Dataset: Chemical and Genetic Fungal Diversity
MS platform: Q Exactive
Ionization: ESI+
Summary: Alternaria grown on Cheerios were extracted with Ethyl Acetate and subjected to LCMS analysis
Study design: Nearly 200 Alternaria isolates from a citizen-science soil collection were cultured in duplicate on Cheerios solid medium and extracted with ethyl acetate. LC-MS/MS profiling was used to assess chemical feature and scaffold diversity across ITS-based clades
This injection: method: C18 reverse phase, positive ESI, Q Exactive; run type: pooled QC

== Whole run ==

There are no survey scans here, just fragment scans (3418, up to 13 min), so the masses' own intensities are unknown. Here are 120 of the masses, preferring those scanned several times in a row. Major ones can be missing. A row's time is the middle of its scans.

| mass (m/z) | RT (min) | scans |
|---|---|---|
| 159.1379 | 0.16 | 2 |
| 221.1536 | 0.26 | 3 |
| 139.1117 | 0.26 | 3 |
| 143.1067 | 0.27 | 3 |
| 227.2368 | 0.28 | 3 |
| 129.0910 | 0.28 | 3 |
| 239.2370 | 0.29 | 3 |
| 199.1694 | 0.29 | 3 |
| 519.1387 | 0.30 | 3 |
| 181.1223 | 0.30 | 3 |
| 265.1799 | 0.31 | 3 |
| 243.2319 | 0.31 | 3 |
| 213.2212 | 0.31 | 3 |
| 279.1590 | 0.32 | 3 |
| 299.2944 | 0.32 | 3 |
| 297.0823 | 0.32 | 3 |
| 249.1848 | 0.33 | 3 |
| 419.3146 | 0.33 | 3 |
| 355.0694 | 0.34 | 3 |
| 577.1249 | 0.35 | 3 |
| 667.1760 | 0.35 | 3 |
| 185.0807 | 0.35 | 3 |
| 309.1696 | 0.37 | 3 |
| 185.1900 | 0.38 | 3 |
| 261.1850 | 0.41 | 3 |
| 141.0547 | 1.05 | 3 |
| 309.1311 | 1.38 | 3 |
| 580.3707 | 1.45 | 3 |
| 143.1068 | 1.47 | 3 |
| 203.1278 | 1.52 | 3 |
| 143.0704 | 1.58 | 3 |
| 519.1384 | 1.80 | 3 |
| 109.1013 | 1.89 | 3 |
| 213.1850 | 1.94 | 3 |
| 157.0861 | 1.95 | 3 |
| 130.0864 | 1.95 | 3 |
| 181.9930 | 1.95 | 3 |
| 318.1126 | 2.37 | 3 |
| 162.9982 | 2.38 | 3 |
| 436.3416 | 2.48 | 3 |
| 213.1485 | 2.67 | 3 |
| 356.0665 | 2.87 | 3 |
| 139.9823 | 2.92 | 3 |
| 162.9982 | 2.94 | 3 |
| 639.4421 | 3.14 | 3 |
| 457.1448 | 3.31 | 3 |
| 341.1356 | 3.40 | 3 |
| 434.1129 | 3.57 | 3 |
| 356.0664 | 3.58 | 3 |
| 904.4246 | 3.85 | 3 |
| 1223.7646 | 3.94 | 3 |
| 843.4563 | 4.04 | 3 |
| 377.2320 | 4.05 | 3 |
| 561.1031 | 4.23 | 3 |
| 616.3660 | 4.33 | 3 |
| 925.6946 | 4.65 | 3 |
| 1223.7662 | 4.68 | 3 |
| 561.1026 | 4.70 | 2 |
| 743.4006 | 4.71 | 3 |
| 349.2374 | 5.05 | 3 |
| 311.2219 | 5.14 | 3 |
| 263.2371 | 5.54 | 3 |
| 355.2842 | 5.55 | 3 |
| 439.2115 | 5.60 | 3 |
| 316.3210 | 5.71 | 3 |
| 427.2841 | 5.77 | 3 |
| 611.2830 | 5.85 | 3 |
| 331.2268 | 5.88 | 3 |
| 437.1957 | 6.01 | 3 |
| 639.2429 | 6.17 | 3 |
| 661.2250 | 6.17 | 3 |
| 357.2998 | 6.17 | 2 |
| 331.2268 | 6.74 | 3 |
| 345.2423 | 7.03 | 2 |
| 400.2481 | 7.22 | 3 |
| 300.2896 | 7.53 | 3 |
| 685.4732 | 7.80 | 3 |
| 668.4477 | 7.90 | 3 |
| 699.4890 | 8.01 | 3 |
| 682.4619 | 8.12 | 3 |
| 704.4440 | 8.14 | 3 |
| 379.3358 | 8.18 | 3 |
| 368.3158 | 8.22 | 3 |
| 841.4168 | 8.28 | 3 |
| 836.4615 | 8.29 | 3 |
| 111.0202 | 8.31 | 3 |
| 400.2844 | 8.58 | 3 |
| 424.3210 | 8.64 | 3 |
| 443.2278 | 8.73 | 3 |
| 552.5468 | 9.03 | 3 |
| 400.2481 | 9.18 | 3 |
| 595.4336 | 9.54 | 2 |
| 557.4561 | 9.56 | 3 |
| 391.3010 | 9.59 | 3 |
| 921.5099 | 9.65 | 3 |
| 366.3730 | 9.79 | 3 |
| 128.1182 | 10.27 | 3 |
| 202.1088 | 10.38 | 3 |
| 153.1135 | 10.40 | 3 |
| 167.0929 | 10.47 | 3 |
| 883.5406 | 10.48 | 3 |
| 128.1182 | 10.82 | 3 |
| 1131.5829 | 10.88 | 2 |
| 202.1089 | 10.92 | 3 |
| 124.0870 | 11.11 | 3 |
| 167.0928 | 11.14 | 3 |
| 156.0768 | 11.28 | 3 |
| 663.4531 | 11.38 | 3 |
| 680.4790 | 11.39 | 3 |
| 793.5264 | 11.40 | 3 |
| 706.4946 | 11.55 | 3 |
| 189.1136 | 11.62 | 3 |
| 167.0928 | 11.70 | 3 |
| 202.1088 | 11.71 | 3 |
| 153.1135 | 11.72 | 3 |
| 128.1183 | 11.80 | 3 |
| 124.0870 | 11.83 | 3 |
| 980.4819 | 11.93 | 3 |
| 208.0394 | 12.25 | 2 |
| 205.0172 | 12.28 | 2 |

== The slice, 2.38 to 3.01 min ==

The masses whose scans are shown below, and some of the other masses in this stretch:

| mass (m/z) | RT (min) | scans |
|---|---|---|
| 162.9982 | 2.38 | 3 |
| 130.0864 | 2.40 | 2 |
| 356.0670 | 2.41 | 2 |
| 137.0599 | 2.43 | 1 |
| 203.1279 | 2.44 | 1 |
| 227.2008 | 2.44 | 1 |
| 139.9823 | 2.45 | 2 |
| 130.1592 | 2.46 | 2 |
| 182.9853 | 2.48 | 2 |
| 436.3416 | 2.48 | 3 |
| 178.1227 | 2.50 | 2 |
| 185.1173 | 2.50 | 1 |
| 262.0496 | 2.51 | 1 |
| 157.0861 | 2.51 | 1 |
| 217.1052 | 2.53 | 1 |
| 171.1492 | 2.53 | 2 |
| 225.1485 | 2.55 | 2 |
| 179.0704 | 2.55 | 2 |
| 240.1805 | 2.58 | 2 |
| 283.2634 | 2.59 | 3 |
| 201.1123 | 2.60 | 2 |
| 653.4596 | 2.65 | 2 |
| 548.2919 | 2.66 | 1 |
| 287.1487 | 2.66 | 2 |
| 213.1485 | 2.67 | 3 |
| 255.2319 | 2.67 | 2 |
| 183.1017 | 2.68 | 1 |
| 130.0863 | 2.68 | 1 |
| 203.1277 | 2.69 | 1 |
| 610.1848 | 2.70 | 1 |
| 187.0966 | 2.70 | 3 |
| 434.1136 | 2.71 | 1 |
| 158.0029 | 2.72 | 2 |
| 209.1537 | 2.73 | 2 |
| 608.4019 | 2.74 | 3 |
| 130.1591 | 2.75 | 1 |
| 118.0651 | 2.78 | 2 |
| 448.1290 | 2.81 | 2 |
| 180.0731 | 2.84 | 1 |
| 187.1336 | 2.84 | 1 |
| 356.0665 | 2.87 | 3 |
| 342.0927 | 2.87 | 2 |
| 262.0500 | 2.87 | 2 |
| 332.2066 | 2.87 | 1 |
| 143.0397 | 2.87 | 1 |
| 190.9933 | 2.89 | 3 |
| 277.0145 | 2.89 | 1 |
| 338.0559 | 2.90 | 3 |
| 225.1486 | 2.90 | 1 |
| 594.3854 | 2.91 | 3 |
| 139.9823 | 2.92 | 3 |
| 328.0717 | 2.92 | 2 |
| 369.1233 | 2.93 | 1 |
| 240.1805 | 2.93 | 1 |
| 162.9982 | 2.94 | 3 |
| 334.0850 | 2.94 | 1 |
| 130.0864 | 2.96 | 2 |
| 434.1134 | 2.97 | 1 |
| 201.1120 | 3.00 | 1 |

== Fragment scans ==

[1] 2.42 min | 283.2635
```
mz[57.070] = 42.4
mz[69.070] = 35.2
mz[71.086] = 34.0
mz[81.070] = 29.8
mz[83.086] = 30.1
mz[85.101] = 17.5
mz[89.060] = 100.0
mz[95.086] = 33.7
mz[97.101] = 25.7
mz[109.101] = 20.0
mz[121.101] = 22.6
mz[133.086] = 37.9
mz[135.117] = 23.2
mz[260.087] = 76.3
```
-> Composition C18H35O2+; not identified further.
Peak formulas, by exact mass:
- 57.070 = C4H9+
- 69.070 = C5H9+
- 71.086 = C5H11+
- 81.070 = C6H9+
- 83.086 = C6H11+
- 85.101 = C6H13+ (loss of C12H22O2)
- 95.086 = C7H11+ (loss of C11H24O2)
- 97.101 = C7H13+ (loss of C11H22O2)
- 109.101 = C8H13+ (loss of C10H22O2)
- 135.117 = C10H15+

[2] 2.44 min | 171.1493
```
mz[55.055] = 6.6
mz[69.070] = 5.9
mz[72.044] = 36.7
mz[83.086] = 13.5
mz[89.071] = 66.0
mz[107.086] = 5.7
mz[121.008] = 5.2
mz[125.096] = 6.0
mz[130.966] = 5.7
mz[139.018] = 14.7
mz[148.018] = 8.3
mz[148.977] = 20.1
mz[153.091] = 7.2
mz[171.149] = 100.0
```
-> Likely formula C9H18N2O ([M+H]+, ion C9H19N2O+).
Peak formulas, by exact mass:
- 55.055 = C4H7+ (loss of C5H12N2O)
- 69.070 = C5H9+ (loss of C4H10N2O)
- 72.044 = C3H6NO+ (loss of C6H13N)
- 83.086 = C6H11+ (loss of C3H8N2O)
- 89.071 = C3H9N2O+ (loss of C6H10)
- 107.086 = C8H11+
- 125.096 = C8H13O+ (loss of CH6N2)
- 171.149 = C9H19N2O+ precursor

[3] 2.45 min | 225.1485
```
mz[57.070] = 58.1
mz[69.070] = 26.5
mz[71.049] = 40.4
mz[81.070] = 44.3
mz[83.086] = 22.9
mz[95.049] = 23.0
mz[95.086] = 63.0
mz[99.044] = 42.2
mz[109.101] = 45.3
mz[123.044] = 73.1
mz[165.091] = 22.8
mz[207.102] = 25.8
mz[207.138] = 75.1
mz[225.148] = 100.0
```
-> Likely formula C13H20O3 ([M+H]+, ion C13H21O3+).
Peak formulas, by exact mass:
- 57.070 = C4H9+ (loss of C9H12O3)
- 69.070 = C5H9+ (loss of C8H12O3)
- 71.049 = C4H7O+ (loss of C9H14O2)
- 81.070 = C6H9+ (loss of C7H12O3)
- 83.086 = C6H11+ (loss of C7H10O3)
- 95.049 = C6H7O+ (loss of C7H14O2)
- 95.086 = C7H11+ (loss of C6H10O3)
- 99.044 = C5H7O2+ (loss of C8H14O)
- 109.101 = C8H13+ (loss of C5H8O3)
- 123.044 = C7H7O2+ (loss of C6H14O)
- 165.091 = C10H13O2+ (loss of C3H8O)
- 207.138 = C13H19O2+ (loss of H2O)
- 225.148 = C13H21O3+ precursor

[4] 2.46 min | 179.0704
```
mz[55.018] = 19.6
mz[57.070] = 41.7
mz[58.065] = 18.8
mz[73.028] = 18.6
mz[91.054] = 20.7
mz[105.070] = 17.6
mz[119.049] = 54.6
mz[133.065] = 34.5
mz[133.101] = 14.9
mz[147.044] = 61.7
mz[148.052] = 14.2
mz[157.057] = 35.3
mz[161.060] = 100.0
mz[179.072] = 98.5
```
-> Likely Coniferyl aldehyde, COc1cc(C=CC=O)ccc1O or a close isomer (C10H10O3, [M+H]+).
Peak formulas, by exact mass:
- 55.018 = C3H3O+ (loss of C7H8O2)
- 73.028 = C3H5O2+ (loss of C7H6O)
- 91.054 = C7H7+ (loss of C3H4O3)
- 105.070 = C8H9+ (loss of C2H2O3)
- 119.049 = C8H7O+ (loss of C2H4O2)
- 133.065 = C9H9O+ (loss of CH2O2)
- 147.044 = C9H7O2+ (loss of CH4O)
- 148.052 = C9H8O2+•
- 161.060 = C10H9O2+ (loss of H2O)
- 179.072 = C10H11O3+ precursor
Structure candidates for C10H10O3 [M+H]+, most likely first:
- Coniferyl aldehyde, COc1cc(C=CC=O)ccc1O (0.44)
- 3-(3-hydroxy-4-methoxyphenyl)prop-2-enal, COc1ccc(C=CC=O)cc1O (0.13)
- 3-methoxy-3,4-dihydrochromen-2-one, COC1Cc2ccccc2OC1=O (0.05)
- 1-methoxy-1,4-dihydroisochromen-3-one, COC1OC(=O)Cc2ccccc21 (0.04)
- 3-(2-hydroxy-3-methoxyphenyl)prop-2-enal, COc1cccc(C=CC=O)c1O (0.03)
- none of these (0.31)

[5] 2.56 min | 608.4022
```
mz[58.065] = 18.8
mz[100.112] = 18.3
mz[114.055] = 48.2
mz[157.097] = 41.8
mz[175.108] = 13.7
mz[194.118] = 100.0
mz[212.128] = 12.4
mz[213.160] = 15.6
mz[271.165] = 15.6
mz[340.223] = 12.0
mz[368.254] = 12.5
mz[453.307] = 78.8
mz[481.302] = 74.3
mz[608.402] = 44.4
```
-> Composition C31H54N5O7+; not identified further.
Peak formulas, by exact mass:
- 58.065 = C3H8N+
- 100.112 = C6H14N+
- 114.055 = C5H8NO2+
- 157.097 = C7H13N2O2+
- 175.108 = C7H15N2O3+
- 194.118 = C11H16NO2+
- 212.128 = C11H18NO3+
- 213.160 = C11H21N2O2+
- 271.165 = C13H23N2O4+
- 340.223 = C17H30N3O4+
- 368.254 = C19H34N3O4+
- 453.307 = C23H41N4O5+ (loss of C8H13NO2)
- 481.302 = C24H41N4O6+ (loss of C7H13NO)
- 608.402 = C31H54N5O7+ precursor

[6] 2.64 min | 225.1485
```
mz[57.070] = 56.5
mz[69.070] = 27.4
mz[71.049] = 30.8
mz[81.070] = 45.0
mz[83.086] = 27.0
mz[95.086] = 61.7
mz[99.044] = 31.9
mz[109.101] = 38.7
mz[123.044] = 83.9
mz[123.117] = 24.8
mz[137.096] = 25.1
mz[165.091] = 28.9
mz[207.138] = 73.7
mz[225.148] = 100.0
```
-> Likely formula C13H20O3 ([M+H]+, ion C13H21O3+).
Peak formulas, by exact mass:
- 57.070 = C4H9+ (loss of C9H12O3)
- 69.070 = C5H9+ (loss of C8H12O3)
- 71.049 = C4H7O+ (loss of C9H14O2)
- 81.070 = C6H9+ (loss of C7H12O3)
- 83.086 = C6H11+ (loss of C7H10O3)
- 95.086 = C7H11+ (loss of C6H10O3)
- 99.044 = C5H7O2+ (loss of C8H14O)
- 109.101 = C8H13+ (loss of C5H8O3)
- 123.044 = C7H7O2+ (loss of C6H14O)
- 123.117 = C9H15+ (loss of C4H6O3)
- 137.096 = C9H13O+ (loss of C4H8O2)
- 165.091 = C10H13O2+ (loss of C3H8O)
- 207.138 = C13H19O2+ (loss of H2O)
- 225.148 = C13H21O3+ precursor

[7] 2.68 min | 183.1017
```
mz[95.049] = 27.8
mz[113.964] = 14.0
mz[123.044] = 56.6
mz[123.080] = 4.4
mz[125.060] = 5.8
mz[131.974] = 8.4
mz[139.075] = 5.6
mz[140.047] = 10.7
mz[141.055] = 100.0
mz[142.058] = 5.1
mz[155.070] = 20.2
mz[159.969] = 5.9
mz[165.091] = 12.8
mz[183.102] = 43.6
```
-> Level 3: related to the [M+H]+ ion of 2-Methyl-5-(prop-1-en-2-yl)cyclohex-3-enone, C=C(C)C1C=CC(C)C(=O)C1, with +O2 (+31.9898 Da). Likely C10H14O3, observed as [M+H]+. The scaffold is a hypothesis.
Peak formulas, by exact mass:
- 95.049 = C6H7O+ (loss of C4H8O2)
- 123.044 = C7H7O2+ (loss of C3H8O)
- 123.080 = C8H11O+ (loss of C2H4O2)
- 125.060 = C7H9O2+ (loss of C3H6O)
- 139.075 = C8H11O2+ (loss of C2H4O)
- 140.047 = C7H8O3+•
- 141.055 = C7H9O3+ (loss of C3H6)
- 155.070 = C8H11O3+ (loss of C2H4)
- 165.091 = C10H13O2+ (loss of H2O)
- 183.102 = C10H15O3+ precursor

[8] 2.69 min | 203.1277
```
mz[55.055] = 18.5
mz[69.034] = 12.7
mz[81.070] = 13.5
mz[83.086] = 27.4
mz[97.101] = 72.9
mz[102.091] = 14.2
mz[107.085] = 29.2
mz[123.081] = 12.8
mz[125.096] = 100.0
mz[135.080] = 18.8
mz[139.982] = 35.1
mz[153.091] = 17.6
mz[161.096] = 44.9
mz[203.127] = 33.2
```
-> Likely formula C10H18O4 ([M+H]+, ion C10H19O4+).
Peak formulas, by exact mass:
- 55.055 = C4H7+ (loss of C6H12O4)
- 69.034 = C4H5O+ (loss of C6H14O3)
- 81.070 = C6H9+ (loss of C4H10O4)
- 83.086 = C6H11+ (loss of C4H8O4)
- 97.101 = C7H13+ (loss of C3H6O4)
- 107.085 = C8H11+
- 123.081 = C8H11O+
- 125.096 = C8H13O+ (loss of C2H6O3)
- 135.080 = C9H11O+
- 153.091 = C9H13O2+
- 203.127 = C10H19O4+ precursor
Structure candidates for C10H18O4 [M+H]+, most likely first:
- COC(=O)CCCCCCCC(=O)O (0.26)
- Sebacic acid, O=C(O)CCCCCCCCC(=O)O (0.12)
- none of these (0.62)

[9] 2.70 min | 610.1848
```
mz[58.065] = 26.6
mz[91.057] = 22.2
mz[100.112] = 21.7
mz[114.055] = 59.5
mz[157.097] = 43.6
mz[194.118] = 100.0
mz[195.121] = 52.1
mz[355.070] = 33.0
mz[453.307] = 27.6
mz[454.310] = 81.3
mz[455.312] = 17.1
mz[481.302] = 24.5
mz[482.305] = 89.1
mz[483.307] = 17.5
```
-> Reads as siloxane background ion. This scan alone may not settle the call.

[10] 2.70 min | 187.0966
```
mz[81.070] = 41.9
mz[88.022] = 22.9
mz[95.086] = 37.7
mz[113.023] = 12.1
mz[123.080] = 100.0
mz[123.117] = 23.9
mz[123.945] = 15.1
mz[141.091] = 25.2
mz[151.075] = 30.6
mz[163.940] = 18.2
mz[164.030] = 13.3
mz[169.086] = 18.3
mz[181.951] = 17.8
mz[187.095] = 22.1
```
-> Likely formula C9H14O4 ([M+H]+, ion C9H15O4+).
Peak formulas, by exact mass:
- 81.070 = C6H9+ (loss of C3H6O4)
- 95.086 = C7H11+ (loss of C2H4O4)
- 113.023 = C5H5O3+ (loss of C4H10O)
- 123.080 = C8H11O+ (loss of CH2O2 + H2O)
- 141.091 = C8H13O2+ (loss of CH2O2)
- 151.075 = C9H11O2+ (loss of 2 H2O)
- 169.086 = C9H13O3+ (loss of H2O)
- 187.095 = C9H15O4+ precursor

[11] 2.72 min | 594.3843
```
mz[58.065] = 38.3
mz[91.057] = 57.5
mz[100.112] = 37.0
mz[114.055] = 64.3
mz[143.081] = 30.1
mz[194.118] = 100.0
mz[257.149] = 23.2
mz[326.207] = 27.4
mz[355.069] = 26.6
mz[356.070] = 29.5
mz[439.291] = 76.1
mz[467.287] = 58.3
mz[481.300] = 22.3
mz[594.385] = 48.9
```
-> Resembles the [M+H]+ spectrum of cyclo[N(Me)Ala-bAla-D-OLeu-Pro-Ile-N(Me)Ile] (CCC(C)C1NC(=O)C2CCCN2C(=O)C(CC(C)C)OC(=O)CCNC(=O)C(C)N(C)C(=O)C(C(C)CC)N(C)C1=O, m/z 608.4018); the precursor differs by -CH2. That gives C30H51N5O7 ([M+H]+). Treat the relationship as a lead only.
Peak formulas, by exact mass:
- 58.065 = C3H8N+
- 100.112 = C6H14N+
- 114.055 = C5H8NO2+
- 143.081 = C6H11N2O2+
- 194.118 = C11H16NO2+
- 257.149 = C12H21N2O4+
- 326.207 = C16H28N3O4+
- 439.291 = C22H39N4O5+ (loss of C8H13NO2)
- 467.287 = C23H39N4O6+ (loss of C7H13NO)
- 481.300 = C24H41N4O6+ (loss of C6H11NO)
- 594.385 = C30H52N5O7+ precursor

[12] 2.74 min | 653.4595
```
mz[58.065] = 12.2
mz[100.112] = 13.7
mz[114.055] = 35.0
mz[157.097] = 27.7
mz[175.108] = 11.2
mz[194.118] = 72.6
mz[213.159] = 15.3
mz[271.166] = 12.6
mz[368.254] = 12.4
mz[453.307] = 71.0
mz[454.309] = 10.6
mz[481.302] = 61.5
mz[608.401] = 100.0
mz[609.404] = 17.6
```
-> Best ion formula, uncertain: C33H61N6O7+.
Peak formulas, by exact mass:
- 58.065 = C3H8N+
- 100.112 = C6H14N+
- 114.055 = C5H8NO2+
- 157.097 = C7H13N2O2+
- 175.108 = C7H15N2O3+
- 194.118 = C11H16NO2+
- 213.159 = C11H21N2O2+
- 271.166 = C13H23N2O4+
- 368.254 = C19H34N3O4+
- 453.307 = C23H41N4O5+
- 481.302 = C24H41N4O6+ (loss of C9H20N2O)
- 608.401 = C31H54N5O7+ (loss of C2H7N)

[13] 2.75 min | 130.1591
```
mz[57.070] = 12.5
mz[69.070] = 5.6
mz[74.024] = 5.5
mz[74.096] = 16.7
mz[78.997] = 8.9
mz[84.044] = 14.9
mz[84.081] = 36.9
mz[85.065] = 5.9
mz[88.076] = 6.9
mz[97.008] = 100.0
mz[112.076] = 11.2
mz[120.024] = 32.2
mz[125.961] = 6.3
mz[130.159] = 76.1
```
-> Best ion formula, uncertain: C8H20N+. Some main peaks are unassigned, so the spectrum may be mixed.

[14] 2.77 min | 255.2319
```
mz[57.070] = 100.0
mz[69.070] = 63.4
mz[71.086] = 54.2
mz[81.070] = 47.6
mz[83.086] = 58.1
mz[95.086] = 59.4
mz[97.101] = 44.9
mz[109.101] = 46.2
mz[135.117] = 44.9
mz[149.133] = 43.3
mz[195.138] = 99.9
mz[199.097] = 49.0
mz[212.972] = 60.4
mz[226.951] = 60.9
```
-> Composition C16H31O2+; not identified further.
Peak formulas, by exact mass:
- 57.070 = C4H9+ (loss of C12H22O2)
- 69.070 = C5H9+ (loss of C11H22O2)
- 71.086 = C5H11+ (loss of C11H20O2)
- 81.070 = C6H9+ (loss of C10H22O2)
- 83.086 = C6H11+ (loss of C10H20O2)
- 95.086 = C7H11+ (loss of C9H20O2)
- 97.101 = C7H13+ (loss of C9H18O2)
- 109.101 = C8H13+ (loss of C8H18O2)
- 135.117 = C10H15+

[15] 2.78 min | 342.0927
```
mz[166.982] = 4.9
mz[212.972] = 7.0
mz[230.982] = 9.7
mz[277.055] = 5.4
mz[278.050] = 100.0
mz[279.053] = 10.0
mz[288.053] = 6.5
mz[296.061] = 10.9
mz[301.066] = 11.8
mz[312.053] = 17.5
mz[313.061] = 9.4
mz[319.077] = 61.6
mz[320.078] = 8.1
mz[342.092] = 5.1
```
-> Reads as metal adduct ion.

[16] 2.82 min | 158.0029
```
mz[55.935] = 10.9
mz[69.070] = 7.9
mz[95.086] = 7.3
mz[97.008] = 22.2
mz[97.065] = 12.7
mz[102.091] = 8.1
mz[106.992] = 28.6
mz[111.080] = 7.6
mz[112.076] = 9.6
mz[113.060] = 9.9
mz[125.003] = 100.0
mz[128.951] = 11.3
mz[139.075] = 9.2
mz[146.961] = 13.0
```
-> Formula: undetermined. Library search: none.

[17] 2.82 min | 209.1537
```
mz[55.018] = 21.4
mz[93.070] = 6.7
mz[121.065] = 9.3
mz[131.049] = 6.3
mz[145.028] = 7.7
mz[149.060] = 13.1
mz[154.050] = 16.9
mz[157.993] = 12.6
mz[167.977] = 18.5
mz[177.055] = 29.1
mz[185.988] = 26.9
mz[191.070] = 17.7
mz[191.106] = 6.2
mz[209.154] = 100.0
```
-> Likely formula C13H20O2 ([M+H]+, ion C13H21O2+).

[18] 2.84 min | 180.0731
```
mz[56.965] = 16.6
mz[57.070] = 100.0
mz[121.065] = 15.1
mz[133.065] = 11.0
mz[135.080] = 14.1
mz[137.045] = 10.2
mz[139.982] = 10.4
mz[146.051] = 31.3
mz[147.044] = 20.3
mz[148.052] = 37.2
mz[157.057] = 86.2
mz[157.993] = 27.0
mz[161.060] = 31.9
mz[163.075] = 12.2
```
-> Fragments with one fitting formula: 57.070 C4H9+. Formula: undetermined. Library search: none.

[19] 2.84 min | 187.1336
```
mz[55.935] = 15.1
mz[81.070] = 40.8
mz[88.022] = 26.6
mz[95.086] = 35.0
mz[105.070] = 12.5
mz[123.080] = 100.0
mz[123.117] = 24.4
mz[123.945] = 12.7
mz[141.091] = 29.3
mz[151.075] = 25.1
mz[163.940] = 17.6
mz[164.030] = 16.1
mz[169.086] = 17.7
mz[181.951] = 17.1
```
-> Best ion formula, uncertain: C10H19O3+. The call may need more than this one scan.
Peak formulas, by exact mass:
- 81.070 = C6H9+ (loss of C4H10O3)
- 95.086 = C7H11+ (loss of C3H8O3)
- 105.070 = C8H9+
- 123.080 = C8H11O+
- 123.117 = C9H15+ (loss of CH2O2 + H2O)
- 141.091 = C8H13O2+ (loss of C2H6O)

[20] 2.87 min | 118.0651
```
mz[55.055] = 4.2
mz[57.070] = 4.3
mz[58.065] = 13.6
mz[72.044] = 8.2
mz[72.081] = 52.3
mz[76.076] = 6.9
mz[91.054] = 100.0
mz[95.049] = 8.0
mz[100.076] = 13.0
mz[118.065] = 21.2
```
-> Best ion formula, uncertain: C8H8N+.
Peak formulas, by exact mass:
- 91.054 = C7H7+ (loss of HCN)
- 118.065 = C8H8N+ precursor

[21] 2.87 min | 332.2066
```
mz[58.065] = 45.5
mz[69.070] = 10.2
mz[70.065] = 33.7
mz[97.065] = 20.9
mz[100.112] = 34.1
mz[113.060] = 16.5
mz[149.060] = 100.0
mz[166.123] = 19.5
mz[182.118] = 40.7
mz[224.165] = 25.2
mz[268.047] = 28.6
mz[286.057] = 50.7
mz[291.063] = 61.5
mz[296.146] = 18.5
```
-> Best ion formula, uncertain: C16H30NO6+. This scan alone may not settle the call.
Peak formulas, by exact mass:
- 58.065 = C3H8N+
- 69.070 = C5H9+
- 70.065 = C4H8N+
- 97.065 = C6H9O+
- 100.112 = C6H14N+
- 113.060 = C6H9O2+
- 149.060 = C9H9O2+
- 166.123 = C10H16NO+ (loss of C6H14O5)
- 182.118 = C10H16NO2+ (loss of C6H14O4)
- 224.165 = C13H22NO2+ (loss of C3H8O4)

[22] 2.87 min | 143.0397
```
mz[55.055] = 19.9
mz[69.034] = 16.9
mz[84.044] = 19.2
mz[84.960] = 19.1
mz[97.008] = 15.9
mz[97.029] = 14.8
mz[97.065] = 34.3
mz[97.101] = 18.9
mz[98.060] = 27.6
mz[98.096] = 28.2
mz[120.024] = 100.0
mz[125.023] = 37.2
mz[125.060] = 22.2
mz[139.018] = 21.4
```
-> Fragments with one fitting formula: 98.060 C5H8NO+, 97.065 C6H9O+, 84.044 C4H6NO+, 69.034 C4H5O+. Formula: undetermined. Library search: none.

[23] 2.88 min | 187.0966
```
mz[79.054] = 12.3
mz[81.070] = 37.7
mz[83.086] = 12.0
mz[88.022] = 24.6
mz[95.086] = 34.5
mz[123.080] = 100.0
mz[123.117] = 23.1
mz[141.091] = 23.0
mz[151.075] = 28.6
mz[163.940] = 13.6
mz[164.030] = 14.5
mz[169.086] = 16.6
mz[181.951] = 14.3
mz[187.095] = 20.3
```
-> Likely formula C9H14O4 ([M+H]+, ion C9H15O4+).
Peak formulas, by exact mass:
- 79.054 = C6H7+ (loss of C3H8O4)
- 81.070 = C6H9+ (loss of C3H6O4)
- 83.086 = C6H11+ (loss of C3H4O4)
- 95.086 = C7H11+ (loss of C2H4O4)
- 123.080 = C8H11O+ (loss of CH2O2 + H2O)
- 141.091 = C8H13O2+ (loss of CH2O2)
- 151.075 = C9H11O2+ (loss of 2 H2O)
- 169.086 = C9H13O3+ (loss of H2O)
- 187.095 = C9H15O4+ precursor

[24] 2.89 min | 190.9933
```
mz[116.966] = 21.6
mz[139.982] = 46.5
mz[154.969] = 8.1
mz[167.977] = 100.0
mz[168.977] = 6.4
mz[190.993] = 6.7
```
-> Reads as inorganic or metal-containing ion.

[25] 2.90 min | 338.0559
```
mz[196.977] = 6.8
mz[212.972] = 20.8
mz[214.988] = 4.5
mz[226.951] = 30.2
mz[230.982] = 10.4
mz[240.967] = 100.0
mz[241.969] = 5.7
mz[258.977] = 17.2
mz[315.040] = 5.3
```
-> Reads as inorganic or metal-containing ion.

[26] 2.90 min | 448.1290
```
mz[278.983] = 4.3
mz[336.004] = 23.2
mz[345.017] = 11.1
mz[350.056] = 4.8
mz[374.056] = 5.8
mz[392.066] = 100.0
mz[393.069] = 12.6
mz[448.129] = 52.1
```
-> Reads as metal adduct ion.

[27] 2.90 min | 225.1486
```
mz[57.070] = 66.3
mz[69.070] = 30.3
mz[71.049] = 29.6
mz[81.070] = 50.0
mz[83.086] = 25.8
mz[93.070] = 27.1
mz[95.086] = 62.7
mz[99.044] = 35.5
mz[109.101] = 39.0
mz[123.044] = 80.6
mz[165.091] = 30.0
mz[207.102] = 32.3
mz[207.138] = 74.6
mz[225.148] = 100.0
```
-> Likely formula C13H20O3 ([M+H]+, ion C13H21O3+).
Peak formulas, by exact mass:
- 57.070 = C4H9+ (loss of C9H12O3)
- 69.070 = C5H9+ (loss of C8H12O3)
- 71.049 = C4H7O+ (loss of C9H14O2)
- 81.070 = C6H9+ (loss of C7H12O3)
- 83.086 = C6H11+ (loss of C7H10O3)
- 93.070 = C7H9+ (loss of C6H12O3)
- 95.086 = C7H11+ (loss of C6H10O3)
- 99.044 = C5H7O2+ (loss of C8H14O)
- 109.101 = C8H13+ (loss of C5H8O3)
- 123.044 = C7H7O2+ (loss of C6H14O)
- 165.091 = C10H13O2+ (loss of C3H8O)
- 207.138 = C13H19O2+ (loss of H2O)
- 225.148 = C13H21O3+ precursor

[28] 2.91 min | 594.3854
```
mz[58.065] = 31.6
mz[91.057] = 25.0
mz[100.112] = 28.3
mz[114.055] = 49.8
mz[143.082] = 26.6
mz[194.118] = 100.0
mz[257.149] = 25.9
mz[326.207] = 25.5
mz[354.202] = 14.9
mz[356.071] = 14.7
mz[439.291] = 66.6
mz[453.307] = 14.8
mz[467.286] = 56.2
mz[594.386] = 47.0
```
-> Level 3: related to the [M+H]+ ion of cyclo[N(Me)Ala-bAla-D-OLeu-Pro-Ile-N(Me)Ile], CCC(C)C1NC(=O)C2CCCN2C(=O)C(CC(C)C)OC(=O)CCNC(=O)C(C)N(C)C(=O)C(C(C)CC)N(C)C1=O, with -CH2 (-14.0157 Da). Likely C30H51N5O7, observed as [M+H]+. Probably one CH2 fewer (demethylated form or lower homolog); the site is not known. The scaffold is a hypothesis.
Peak formulas, by exact mass:
- 58.065 = C3H8N+
- 100.112 = C6H14N+
- 114.055 = C5H8NO2+
- 143.082 = C6H11N2O2+
- 194.118 = C11H16NO2+
- 257.149 = C12H21N2O4+
- 326.207 = C16H28N3O4+
- 439.291 = C22H39N4O5+ (loss of C8H13NO2)
- 453.307 = C23H41N4O5+ (loss of C7H11NO2)
- 467.286 = C23H39N4O6+ (loss of C7H13NO)
- 594.386 = C30H52N5O7+ precursor

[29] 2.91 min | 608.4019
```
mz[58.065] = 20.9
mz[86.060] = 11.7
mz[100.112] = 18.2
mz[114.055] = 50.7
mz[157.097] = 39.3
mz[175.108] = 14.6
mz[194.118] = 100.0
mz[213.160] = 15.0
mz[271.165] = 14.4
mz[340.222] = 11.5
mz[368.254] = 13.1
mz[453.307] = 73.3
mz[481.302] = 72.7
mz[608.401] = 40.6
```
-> Composition C31H54N5O7+; not identified further. Class: Peptidomimetics.
Peak formulas, by exact mass:
- 58.065 = C3H8N+
- 86.060 = C4H8NO+
- 100.112 = C6H14N+
- 114.055 = C5H8NO2+
- 157.097 = C7H13N2O2+
- 175.108 = C7H15N2O3+
- 194.118 = C11H16NO2+
- 213.160 = C11H21N2O2+
- 271.165 = C13H23N2O4+
- 340.222 = C17H30N3O4+
- 368.254 = C19H34N3O4+
- 453.307 = C23H41N4O5+ (loss of C8H13NO2)
- 481.302 = C24H41N4O6+ (loss of C7H13NO)
- 608.401 = C31H54N5O7+ precursor

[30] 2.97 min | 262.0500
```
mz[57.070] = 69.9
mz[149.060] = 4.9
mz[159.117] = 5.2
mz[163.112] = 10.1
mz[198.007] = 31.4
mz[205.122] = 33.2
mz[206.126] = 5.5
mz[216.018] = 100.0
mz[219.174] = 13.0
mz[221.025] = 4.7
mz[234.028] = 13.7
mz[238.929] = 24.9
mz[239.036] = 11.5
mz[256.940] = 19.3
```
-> Fragments with one fitting formula: 57.070 C4H9+. Formula: undetermined. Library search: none.

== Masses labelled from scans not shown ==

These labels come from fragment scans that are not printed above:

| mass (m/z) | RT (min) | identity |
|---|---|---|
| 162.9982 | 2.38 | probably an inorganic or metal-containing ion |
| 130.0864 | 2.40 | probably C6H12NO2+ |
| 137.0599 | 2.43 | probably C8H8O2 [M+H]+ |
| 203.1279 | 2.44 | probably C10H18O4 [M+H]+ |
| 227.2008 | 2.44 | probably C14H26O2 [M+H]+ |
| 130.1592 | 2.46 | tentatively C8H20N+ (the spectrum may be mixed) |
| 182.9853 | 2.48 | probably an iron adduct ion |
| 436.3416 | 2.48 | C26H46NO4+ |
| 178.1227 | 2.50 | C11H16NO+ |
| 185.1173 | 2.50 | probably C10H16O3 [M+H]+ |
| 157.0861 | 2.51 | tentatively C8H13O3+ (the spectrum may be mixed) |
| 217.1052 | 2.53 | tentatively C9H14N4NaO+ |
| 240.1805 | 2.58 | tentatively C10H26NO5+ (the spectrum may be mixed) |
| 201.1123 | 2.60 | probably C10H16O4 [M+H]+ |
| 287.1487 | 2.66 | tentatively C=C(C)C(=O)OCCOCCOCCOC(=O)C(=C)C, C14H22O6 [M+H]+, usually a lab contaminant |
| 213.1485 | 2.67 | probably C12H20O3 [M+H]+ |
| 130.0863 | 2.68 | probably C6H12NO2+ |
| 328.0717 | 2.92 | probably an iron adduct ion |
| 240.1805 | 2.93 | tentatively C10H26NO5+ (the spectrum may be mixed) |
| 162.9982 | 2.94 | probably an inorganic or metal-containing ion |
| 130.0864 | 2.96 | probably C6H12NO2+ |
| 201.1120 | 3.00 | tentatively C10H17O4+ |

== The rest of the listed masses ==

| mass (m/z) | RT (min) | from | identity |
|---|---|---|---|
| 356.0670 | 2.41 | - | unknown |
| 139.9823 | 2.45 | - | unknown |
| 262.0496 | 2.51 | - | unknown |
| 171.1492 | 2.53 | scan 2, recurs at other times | probably C9H18N2O [M+H]+ (perhaps background, or a peak's tail) |
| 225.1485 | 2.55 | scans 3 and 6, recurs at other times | probably C13H20O3 [M+H]+ (perhaps background, or a peak's tail) |
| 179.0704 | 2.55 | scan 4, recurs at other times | likely Coniferyl aldehyde or an isomer, C10H10O3 [M+H]+ (perhaps background, or a peak's tail) |
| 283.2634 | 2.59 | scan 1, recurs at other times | C18H35O2+ (perhaps background, or a peak's tail) |
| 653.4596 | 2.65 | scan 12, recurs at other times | tentatively C33H61N6O7+ (perhaps background, or a peak's tail) |
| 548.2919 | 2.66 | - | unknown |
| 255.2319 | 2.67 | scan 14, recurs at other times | C16H31O2+ (perhaps background, or a peak's tail) |
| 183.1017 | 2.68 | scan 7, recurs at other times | probably C10H14O3 [M+H]+ (perhaps background, or a peak's tail) |
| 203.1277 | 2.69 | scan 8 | probably C10H18O4 [M+H]+ |
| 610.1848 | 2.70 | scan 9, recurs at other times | probably a siloxane background ion (perhaps background, or a peak's tail) |
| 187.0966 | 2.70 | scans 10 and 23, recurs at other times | probably C9H14O4 [M+H]+ (perhaps background, or a peak's tail) |
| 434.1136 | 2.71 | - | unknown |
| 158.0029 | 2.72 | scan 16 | unknown |
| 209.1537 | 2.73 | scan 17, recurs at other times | probably C13H20O2 [M+H]+ (perhaps background, or a peak's tail) |
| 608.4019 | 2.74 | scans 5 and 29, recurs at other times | C31H54N5O7+ (perhaps background, or a peak's tail) |
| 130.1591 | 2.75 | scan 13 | tentatively C8H20N+ (the spectrum may be mixed) |
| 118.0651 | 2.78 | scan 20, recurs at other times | tentatively C8H8N+ (perhaps background, or a peak's tail) |
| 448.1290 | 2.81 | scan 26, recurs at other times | probably a metal adduct ion (perhaps background, or a peak's tail) |
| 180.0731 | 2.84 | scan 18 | unknown |
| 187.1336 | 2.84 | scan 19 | tentatively C10H19O3+ |
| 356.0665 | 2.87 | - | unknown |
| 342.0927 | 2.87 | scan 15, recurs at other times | probably a metal adduct ion (perhaps background, or a peak's tail) |
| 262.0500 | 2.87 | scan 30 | unknown |
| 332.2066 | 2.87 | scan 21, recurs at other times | tentatively C16H30NO6+ (perhaps background, or a peak's tail) |
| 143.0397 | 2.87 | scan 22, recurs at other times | unknown (perhaps background, or a peak's tail) |
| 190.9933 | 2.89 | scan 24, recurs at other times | probably an inorganic or metal-containing ion (perhaps background, or a peak's tail) |
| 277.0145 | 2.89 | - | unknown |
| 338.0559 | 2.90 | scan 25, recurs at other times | probably an inorganic or metal-containing ion (perhaps background, or a peak's tail) |
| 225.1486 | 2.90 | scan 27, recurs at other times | probably C13H20O3 [M+H]+ (perhaps background, or a peak's tail) |
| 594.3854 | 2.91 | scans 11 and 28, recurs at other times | probably C30H51N5O7 [M+H]+ (perhaps background, or a peak's tail) |
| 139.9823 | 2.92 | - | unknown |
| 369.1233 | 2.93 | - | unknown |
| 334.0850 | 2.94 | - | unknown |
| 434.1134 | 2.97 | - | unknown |